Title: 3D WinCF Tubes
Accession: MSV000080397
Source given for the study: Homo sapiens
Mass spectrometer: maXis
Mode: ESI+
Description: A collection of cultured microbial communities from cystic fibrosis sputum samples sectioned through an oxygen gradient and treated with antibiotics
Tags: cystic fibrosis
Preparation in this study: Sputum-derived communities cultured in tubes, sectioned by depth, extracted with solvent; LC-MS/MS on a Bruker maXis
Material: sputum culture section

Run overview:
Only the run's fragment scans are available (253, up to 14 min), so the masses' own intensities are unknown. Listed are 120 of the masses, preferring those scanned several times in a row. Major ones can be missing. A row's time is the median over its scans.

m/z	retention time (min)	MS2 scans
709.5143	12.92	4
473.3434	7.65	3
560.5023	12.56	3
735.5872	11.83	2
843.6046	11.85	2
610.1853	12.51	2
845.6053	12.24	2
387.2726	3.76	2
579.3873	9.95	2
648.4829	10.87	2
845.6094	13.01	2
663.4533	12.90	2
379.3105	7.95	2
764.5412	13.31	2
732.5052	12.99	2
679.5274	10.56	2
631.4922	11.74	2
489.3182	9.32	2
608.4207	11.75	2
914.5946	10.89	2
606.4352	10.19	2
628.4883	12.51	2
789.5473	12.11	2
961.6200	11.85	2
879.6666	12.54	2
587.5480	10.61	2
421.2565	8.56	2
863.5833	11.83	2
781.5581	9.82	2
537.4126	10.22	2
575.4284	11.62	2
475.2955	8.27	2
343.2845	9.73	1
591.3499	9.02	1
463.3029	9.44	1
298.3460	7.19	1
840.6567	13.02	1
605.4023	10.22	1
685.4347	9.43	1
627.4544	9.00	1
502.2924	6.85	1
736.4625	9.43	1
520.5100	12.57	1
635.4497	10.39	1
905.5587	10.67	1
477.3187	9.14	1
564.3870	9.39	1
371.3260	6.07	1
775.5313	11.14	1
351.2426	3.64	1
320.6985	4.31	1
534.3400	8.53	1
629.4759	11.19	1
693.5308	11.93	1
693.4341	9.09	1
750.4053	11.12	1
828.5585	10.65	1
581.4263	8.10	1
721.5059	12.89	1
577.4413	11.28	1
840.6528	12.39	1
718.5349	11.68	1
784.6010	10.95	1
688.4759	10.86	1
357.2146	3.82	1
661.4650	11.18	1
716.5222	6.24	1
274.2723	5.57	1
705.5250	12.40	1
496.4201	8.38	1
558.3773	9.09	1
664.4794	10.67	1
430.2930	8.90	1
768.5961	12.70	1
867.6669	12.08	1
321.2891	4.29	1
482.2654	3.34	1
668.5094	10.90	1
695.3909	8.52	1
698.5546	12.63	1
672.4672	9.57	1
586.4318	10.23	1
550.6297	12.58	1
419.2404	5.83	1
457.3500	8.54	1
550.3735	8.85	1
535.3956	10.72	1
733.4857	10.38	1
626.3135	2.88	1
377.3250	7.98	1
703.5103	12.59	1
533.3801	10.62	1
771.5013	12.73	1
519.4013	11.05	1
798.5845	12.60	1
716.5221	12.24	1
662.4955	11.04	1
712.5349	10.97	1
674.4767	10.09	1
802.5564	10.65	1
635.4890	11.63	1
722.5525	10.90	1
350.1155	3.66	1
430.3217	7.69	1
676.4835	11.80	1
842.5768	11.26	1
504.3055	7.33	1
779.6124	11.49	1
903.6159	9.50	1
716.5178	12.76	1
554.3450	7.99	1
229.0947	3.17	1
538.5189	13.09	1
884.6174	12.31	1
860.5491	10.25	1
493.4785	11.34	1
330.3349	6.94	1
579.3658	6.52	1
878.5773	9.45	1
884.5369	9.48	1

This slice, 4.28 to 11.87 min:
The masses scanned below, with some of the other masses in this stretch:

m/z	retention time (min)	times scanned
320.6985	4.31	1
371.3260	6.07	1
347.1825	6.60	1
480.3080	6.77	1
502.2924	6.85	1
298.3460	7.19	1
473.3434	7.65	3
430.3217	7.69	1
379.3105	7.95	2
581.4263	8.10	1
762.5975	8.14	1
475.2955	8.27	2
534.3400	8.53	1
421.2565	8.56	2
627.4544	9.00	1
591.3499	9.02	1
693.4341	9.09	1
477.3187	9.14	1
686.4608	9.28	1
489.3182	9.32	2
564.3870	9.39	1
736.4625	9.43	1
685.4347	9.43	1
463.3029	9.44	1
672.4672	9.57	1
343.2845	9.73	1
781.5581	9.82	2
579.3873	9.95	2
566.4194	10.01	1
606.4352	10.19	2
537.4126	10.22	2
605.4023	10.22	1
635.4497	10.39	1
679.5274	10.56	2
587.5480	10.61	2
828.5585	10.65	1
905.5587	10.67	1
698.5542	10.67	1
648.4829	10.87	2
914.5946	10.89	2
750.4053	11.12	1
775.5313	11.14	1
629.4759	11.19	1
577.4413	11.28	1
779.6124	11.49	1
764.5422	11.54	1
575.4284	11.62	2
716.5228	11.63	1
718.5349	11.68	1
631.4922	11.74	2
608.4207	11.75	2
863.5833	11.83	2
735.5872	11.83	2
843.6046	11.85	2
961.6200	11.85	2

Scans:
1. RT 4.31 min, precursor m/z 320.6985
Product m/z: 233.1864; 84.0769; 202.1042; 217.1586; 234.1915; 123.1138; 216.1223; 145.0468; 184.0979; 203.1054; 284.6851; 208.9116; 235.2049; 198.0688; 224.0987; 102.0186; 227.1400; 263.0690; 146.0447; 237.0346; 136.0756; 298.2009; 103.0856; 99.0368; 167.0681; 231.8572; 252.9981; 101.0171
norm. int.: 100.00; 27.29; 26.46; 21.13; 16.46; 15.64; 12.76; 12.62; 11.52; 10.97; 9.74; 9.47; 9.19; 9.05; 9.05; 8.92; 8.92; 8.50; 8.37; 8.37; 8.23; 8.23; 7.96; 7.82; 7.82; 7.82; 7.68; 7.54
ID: Low-mass fragments fit 103.0856 C4H11N2O+, 102.0186 C3H4NO3+.

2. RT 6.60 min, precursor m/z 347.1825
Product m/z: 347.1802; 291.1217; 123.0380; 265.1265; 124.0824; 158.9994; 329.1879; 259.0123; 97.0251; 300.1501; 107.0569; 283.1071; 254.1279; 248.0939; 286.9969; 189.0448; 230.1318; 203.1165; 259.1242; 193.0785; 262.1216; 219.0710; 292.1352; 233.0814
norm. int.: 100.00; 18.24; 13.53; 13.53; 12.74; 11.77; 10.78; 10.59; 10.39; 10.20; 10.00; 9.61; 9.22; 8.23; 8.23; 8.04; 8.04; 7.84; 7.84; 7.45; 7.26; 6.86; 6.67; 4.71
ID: Ion formula probably C18H28NaO5+. This ion alone may not settle the call.

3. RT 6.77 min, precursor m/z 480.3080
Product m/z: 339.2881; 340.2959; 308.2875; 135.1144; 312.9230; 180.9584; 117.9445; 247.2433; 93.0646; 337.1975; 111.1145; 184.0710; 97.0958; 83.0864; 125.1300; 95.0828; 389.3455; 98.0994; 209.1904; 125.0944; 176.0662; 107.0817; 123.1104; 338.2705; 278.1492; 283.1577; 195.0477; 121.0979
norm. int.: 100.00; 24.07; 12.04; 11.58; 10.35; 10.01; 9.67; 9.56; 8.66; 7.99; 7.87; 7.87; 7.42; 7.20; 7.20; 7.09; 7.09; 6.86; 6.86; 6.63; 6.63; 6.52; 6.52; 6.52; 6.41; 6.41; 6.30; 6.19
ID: Composition C23H47NO7P+; not identified further. Confidence 0.99. Class: Glycerophospholipids.
Peak assignments: 83.0864 C6H11+ | 125.0944 C8H13O+ | 209.1904 C14H25O+ | 247.2433 C18H31+ | 278.1492 C12H25NO4P+ | 338.2705 C20H36NO3+ | 339.2881 C21H39O3+ loss of C2H8NO4P

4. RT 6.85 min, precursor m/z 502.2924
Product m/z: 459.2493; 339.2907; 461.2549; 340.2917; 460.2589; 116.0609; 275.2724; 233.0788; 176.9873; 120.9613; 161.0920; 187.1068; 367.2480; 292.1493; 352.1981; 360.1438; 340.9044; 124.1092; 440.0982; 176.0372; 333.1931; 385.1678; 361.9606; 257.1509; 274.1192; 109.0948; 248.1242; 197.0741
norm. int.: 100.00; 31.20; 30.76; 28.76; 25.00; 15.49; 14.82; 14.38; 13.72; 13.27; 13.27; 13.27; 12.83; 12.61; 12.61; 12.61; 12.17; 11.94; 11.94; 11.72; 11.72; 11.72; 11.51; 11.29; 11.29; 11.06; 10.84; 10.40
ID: Tentatively the lipid LPE 18:1 (C23H46NO7P, [M+Na]+). Confidence 0.58.
Peak assignments: 124.1092 C6H15NNa+ | 161.0920 C9H14NaO+ | 339.2907 C21H39O3+ loss of C2H7NNaO4P | 352.1981 C17H32NNaO3P+ loss of C6H14O4 | 459.2493 C21H41NaO7P+ loss of C2H5N

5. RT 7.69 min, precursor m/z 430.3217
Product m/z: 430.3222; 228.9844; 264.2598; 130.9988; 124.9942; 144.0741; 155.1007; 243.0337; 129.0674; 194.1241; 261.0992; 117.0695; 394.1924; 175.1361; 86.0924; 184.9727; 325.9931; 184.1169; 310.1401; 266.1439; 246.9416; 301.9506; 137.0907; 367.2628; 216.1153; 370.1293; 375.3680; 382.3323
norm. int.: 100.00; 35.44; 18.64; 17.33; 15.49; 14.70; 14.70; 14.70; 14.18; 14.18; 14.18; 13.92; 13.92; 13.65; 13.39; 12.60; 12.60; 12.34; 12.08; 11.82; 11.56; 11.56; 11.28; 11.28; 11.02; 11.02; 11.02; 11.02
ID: Low-mass fragments fit 117.0695 C9H9+.

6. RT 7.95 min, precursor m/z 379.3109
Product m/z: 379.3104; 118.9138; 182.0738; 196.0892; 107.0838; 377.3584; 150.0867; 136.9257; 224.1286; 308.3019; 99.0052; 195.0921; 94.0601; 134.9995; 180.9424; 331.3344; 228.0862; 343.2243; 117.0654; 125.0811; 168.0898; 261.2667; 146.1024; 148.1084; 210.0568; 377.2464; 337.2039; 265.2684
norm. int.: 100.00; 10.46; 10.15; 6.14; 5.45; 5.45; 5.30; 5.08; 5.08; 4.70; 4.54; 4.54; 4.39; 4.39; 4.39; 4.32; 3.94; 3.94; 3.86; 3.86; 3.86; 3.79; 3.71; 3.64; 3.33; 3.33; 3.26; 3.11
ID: Ion formula probably C24H40N2Na+. This scan alone may not settle the call.

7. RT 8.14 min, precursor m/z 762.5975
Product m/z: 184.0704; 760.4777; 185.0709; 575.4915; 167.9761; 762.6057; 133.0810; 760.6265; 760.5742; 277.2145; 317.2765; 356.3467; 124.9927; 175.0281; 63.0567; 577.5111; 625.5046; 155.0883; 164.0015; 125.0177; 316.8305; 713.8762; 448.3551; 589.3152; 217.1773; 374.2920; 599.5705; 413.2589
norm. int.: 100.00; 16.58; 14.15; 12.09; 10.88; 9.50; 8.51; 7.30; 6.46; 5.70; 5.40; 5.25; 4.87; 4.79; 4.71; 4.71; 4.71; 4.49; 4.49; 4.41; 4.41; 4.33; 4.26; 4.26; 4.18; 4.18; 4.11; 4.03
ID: Ion formula probably C42H85NO8P+. This scan alone may not settle the call.

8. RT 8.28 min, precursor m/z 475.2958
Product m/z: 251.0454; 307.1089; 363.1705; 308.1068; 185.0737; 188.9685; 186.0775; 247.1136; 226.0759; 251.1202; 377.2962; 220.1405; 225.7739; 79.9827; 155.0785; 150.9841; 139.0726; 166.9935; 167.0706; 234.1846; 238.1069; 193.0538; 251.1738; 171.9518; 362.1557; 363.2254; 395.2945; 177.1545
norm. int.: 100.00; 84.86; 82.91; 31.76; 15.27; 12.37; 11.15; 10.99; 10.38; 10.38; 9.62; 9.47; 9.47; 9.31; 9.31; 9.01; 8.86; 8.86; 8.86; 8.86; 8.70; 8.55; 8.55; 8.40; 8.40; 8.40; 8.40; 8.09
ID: Ion formula probably C28H44O4P+. Confidence 0.57.
Chance of each structure for C28H43O4P [M+H]+: 38% CC(C)(C)CC(C)(C)c1ccc(OP(=O)(O)Oc2ccc(C(C)(C)CC(C)(C)C)cc2)cc1 | 62% other
Peak assignments: 251.0454 C12H12O4P+ | 307.1089 C16H20O4P+ loss of C12H24 | 363.1705 C20H28O4P+ loss of C8H16

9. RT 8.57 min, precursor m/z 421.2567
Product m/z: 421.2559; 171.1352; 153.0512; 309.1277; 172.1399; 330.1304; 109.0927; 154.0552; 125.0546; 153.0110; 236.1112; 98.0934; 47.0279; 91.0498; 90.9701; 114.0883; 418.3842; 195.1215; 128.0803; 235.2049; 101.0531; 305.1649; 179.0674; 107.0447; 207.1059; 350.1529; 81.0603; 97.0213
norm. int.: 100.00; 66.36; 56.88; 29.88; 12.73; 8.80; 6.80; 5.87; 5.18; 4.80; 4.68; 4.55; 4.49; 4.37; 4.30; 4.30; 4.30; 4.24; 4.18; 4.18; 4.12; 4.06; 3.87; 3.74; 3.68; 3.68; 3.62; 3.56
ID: [M+Na]+ of C23H34N4O2; a weak lead is BP1.4979, COCCC(=O)NC1CCC(CCN2CCN(c3cccc(C#N)c3)CC2)CC1 or something close to it. This ion alone may not settle the call. Confidence 0.60.
Peak assignments: 91.0498 C2H7N2O2+ | 195.1215 C7H16N4NaO+ | 235.2049 C16H27O+ loss of C7H7N4NaO | 305.1649 C20H21N2O+ | 421.2559 C23H34N4NaO2+ (precursor)

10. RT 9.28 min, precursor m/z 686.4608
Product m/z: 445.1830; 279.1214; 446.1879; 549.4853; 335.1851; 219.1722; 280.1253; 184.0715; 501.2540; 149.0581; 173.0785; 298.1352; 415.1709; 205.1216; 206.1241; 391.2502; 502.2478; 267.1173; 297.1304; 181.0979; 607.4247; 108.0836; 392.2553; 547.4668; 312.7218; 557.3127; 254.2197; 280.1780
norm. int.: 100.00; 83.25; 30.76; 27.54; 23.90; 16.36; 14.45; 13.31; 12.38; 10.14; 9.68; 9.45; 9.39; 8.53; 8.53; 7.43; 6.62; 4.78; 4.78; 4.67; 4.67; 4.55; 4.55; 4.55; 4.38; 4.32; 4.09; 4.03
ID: Composition C40H64NO8+; not identified further. Confidence 0.95.
Peak assignments: 149.0581 C9H9O2+ | 205.1216 C13H17O2+ | 219.1722 C15H23O+ | 267.1173 C21H15+ | 279.1214 C15H19O5+ | 297.1304 C15H21O6+ | 335.1851 C19H27O5+ | 392.2553 C26H34NO2+ | 415.1709 C23H27O7+ | 445.1830 C24H29O8+ | 557.3127 C32H45O8+ loss of C8H19N

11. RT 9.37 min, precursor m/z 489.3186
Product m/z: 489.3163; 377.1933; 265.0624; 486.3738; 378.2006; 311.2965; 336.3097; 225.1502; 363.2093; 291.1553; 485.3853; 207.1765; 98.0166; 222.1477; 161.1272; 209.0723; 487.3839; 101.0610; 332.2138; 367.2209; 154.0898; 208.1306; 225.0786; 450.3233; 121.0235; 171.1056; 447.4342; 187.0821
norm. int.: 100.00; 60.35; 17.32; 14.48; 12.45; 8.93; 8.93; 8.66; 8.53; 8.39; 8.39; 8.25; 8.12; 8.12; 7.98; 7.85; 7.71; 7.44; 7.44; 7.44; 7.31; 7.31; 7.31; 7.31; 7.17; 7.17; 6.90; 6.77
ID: Ion formula probably C27H46NaO6+. This ion alone may not settle the call.

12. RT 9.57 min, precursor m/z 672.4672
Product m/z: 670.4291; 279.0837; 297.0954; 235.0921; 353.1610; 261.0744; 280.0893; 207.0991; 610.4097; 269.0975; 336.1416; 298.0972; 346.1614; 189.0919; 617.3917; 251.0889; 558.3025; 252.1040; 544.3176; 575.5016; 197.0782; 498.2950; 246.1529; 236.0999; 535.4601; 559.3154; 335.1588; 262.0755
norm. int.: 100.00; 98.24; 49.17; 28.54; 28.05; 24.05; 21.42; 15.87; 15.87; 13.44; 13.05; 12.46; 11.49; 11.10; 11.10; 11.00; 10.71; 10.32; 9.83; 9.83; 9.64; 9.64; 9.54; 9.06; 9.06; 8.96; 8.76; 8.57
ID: No confident match or formula.

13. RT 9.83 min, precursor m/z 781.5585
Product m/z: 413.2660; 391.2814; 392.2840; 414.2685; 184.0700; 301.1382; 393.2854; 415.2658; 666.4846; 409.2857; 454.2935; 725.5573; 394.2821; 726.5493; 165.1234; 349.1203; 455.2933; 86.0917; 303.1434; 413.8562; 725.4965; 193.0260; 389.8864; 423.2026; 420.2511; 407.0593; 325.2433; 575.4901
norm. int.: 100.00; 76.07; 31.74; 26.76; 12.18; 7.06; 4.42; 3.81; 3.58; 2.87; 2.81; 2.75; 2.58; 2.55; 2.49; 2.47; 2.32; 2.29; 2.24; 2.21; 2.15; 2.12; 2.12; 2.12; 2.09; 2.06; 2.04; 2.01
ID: Ion formula probably C48H77O8+. This ion alone may not settle the call. Confidence 0.51.
Peak assignments: 391.2814 C24H39O4+ | 413.2660 C26H37O4+

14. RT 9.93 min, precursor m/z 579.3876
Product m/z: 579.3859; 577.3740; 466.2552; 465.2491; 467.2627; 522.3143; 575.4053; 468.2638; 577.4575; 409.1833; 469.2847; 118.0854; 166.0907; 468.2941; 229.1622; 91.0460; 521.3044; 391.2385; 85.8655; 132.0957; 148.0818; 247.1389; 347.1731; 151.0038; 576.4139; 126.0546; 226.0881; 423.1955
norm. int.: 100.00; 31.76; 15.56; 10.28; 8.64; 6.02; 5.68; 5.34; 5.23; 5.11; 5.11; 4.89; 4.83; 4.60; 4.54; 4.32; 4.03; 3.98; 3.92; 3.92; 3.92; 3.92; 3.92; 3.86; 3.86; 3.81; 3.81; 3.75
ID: Low-mass fragments fit 118.0854 C5H12NO2+.

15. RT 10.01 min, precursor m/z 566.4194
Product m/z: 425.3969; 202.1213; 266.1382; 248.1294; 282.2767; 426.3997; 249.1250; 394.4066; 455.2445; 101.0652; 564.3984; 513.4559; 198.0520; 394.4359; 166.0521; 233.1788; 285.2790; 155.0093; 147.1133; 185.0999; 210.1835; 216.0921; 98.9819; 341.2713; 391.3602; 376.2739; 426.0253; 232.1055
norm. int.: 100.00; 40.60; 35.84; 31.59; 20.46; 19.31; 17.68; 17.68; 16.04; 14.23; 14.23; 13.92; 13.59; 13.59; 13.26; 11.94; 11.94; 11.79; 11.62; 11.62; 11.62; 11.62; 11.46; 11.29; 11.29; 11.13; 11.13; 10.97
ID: lysophosphatidylethanolamine; LPE 24:0; C29H60NO7P; [M+H]+.
Peak assignments: 155.0093 C3H8O5P+ | 198.0520 C5H13NO5P+ | 202.1213 C13H16NO+ | 210.1835 C13H24NO+ | 248.1294 C14H18NO3+ | 266.1382 C14H20NO4+ | 282.2767 C18H36NO+ | 285.2790 C18H37O2+ | 394.4359 C27H56N+ loss of C2H5O7P | 425.3969 C27H53O3+ loss of C2H8NO4P

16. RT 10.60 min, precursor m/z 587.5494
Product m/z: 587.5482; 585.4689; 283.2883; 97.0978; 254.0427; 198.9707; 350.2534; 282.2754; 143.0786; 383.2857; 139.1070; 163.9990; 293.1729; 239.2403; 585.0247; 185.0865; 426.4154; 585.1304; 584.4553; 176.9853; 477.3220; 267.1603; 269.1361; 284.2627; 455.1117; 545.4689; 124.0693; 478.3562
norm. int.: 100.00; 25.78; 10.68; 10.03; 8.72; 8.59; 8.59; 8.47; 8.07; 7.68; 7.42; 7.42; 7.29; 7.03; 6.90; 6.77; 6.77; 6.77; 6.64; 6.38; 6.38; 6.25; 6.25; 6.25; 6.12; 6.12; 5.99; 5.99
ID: Ion formula probably C36H72N2NaO2+. This ion alone may not settle the call.

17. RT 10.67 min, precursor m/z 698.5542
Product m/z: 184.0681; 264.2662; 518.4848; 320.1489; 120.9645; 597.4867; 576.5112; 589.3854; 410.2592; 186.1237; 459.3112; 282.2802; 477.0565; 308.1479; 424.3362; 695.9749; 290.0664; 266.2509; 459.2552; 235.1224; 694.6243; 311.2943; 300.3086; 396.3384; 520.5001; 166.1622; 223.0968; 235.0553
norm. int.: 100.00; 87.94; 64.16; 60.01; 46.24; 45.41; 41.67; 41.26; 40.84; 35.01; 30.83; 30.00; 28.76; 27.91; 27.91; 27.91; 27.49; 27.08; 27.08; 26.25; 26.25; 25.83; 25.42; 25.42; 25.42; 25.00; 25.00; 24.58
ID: HexCer 18:1;O2/16:1, C40H75NO8, [M+H]+; hexosylceramide by its class-specific fragments.
Peak assignments: 223.0968 C12H15O4+ | 264.2662 C18H34N+ | 282.2802 C18H36NO+ | 308.1479 C16H22NO5+ | 311.2943 C20H39O2+ | 320.1489 C17H22NO5+ | 597.4867 C39H65O4+

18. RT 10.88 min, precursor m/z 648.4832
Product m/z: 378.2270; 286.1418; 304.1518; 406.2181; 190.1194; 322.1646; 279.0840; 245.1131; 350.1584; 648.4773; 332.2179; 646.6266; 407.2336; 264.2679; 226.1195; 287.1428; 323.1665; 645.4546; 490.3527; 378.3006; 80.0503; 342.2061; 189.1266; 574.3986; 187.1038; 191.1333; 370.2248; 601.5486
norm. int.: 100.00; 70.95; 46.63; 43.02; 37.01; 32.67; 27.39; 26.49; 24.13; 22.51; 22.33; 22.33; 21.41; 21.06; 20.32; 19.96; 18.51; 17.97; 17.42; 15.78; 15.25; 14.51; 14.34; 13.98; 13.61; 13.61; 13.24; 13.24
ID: Ranked ion formulas (unconfirmed): C38H66NO7+ 0.53. The first would be C38H65NO7 as [M+H]+. If C38H66NO7+: assigned product ions: 490.3527 C29H48NO5+, 406.2181 C22H32NO6+, 378.3006 C23H40NO3+, 378.2270 C21H32NO5+, 350.1584 C18H24NO6+, 342.2061 C21H28NO3+, 322.1646 C17H24NO5+, 304.1518 C17H22NO4+, 286.1418 C17H20NO3+, 279.0840 C14H15O6+, 264.2679 C18H34N+, 189.1266 C13H17O+, 80.0503 C5H6N+.

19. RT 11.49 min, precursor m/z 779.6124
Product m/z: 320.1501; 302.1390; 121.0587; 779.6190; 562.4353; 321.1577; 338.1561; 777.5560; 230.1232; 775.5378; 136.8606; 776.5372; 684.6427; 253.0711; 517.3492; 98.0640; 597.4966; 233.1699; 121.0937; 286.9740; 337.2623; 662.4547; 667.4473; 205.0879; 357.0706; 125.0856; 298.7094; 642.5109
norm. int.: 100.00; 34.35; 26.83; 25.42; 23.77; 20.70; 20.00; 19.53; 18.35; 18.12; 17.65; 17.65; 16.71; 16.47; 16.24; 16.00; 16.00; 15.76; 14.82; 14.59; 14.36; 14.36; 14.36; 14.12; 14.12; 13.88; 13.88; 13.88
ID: Ion formula probably C45H83N2O8+. This ion alone may not settle the call. Confidence 0.61.
Peak assignments: 253.0711 C12H13O6+ | 302.1390 C17H20NO4+ | 320.1501 C17H22NO5+ | 321.1577 C20H21N2O2+ | 337.2623 C23H33N2+ | 338.1561 C17H24NO6+ | 517.3492 C26H49N2O8+ | 779.6190 C45H83N2O8+ (precursor)

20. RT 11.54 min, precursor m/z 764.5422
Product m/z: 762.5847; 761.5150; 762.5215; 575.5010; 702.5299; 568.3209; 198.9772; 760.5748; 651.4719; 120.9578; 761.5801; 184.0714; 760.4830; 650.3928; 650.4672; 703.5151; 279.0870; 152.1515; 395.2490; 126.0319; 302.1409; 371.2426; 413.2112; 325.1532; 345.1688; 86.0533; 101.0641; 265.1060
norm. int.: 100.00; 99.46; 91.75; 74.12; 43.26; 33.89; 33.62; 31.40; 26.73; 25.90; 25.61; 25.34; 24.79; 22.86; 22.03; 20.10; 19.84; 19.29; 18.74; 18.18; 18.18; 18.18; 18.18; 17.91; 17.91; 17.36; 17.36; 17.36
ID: Ion formula probably C40H79NO10P+.

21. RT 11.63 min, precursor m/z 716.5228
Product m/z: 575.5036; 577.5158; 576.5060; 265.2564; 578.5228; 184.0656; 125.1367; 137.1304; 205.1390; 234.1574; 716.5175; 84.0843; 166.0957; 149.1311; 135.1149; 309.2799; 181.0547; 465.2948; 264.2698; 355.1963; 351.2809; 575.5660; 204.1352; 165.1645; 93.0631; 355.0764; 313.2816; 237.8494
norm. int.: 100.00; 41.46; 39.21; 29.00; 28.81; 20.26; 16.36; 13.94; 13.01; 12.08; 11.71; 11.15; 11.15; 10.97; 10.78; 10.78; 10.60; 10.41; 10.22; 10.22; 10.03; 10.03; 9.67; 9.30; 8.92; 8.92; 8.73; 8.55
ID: [M+H]+ of PE 34:2, C39H74NO8P (rule-based lipid annotation).
Peak assignments: 135.1149 C10H15+ | 149.1311 C11H17+ | 165.1645 C12H21+ | 264.2698 C18H34N+ | 309.2799 C20H37O2+ | 465.2948 C23H46O7P+ | 575.5036 C37H67O4+ loss of C2H8NO4P | 577.5158 C37H69O4+ loss of C2H6NO4P | 716.5175 C39H75NO8P+ (precursor)

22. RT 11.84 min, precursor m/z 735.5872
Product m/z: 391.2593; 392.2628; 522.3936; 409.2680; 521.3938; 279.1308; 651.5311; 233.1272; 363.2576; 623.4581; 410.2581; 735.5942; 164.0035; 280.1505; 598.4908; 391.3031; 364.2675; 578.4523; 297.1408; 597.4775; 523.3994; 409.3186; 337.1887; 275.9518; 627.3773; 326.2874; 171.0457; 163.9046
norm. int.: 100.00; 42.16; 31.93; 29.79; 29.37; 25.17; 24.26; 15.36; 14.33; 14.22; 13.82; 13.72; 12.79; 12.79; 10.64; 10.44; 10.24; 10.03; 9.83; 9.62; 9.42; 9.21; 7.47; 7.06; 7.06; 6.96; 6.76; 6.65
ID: Ion formula probably C43H79N2O7+. Confidence 0.57.
Peak assignments: 233.1272 C13H17N2O2+ | 297.1408 C14H21N2O5+ | 337.1887 C21H25N2O2+ | 364.2675 C18H38NO6+ | 391.3031 C21H43O6+ | 409.2680 C22H37N2O5+ | 521.3938 C30H53N2O5+ | 597.4775 C34H65N2O6+ loss of C9H14O | 623.4581 C35H63N2O7+ loss of C8H16 | 735.5942 C43H79N2O7+ (precursor)

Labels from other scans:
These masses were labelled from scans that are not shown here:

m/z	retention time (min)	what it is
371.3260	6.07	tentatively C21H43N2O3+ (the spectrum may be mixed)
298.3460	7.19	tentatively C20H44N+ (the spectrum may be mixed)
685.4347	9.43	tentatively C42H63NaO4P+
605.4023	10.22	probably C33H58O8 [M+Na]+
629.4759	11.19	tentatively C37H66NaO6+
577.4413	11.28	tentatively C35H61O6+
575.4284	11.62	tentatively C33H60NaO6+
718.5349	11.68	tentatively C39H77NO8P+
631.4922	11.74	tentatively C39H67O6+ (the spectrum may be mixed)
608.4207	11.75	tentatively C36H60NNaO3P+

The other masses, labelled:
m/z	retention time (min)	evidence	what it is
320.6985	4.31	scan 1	no label
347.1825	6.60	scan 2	tentatively C18H28NaO5+
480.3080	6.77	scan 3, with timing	probably [M+H]+ of the molecule that gives 502.2924 (tentatively LPE 18:1)
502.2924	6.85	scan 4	tentatively LPE 18:1, C23H46NO7P [M+Na]+
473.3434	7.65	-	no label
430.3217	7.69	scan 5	no label
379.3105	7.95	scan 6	tentatively C24H40N2Na+
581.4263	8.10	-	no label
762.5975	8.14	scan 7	tentatively C42H85NO8P+
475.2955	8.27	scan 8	tentatively C28H44O4P+
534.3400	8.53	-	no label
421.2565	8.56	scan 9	tentatively BP1.4979 or an isomer, C23H34N4O2 [M+Na]+
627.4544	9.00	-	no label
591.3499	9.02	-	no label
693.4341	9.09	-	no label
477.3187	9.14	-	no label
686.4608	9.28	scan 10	C40H64NO8+
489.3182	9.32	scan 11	tentatively C27H46NaO6+
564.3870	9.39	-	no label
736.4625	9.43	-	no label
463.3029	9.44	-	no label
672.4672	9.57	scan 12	no label
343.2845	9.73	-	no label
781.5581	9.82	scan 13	tentatively C48H77O8+
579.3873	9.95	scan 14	no label
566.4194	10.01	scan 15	LPE 24:0, C29H60NO7P [M+H]+
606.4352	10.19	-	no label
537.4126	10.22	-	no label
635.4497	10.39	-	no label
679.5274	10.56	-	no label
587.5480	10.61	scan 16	tentatively C36H72N2NaO2+
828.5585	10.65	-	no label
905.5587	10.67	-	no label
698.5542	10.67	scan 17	HexCer 18:1;O2/16:1, C40H75NO8 [M+H]+
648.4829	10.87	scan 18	no label
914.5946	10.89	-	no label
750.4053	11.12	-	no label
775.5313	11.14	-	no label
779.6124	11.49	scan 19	tentatively C45H83N2O8+
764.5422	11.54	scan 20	tentatively C40H79NO10P+
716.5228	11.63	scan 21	PE 34:2, C39H74NO8P [M+H]+
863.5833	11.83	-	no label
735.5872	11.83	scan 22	tentatively C43H79N2O7+
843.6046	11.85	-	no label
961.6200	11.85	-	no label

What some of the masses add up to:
- At 6.85 min, 2 masses probably come from one molecule, tentatively LPE 18:1 (C23H46NO7P): 502.2924 [M+Na]+ and 480.3080 [M+H]+.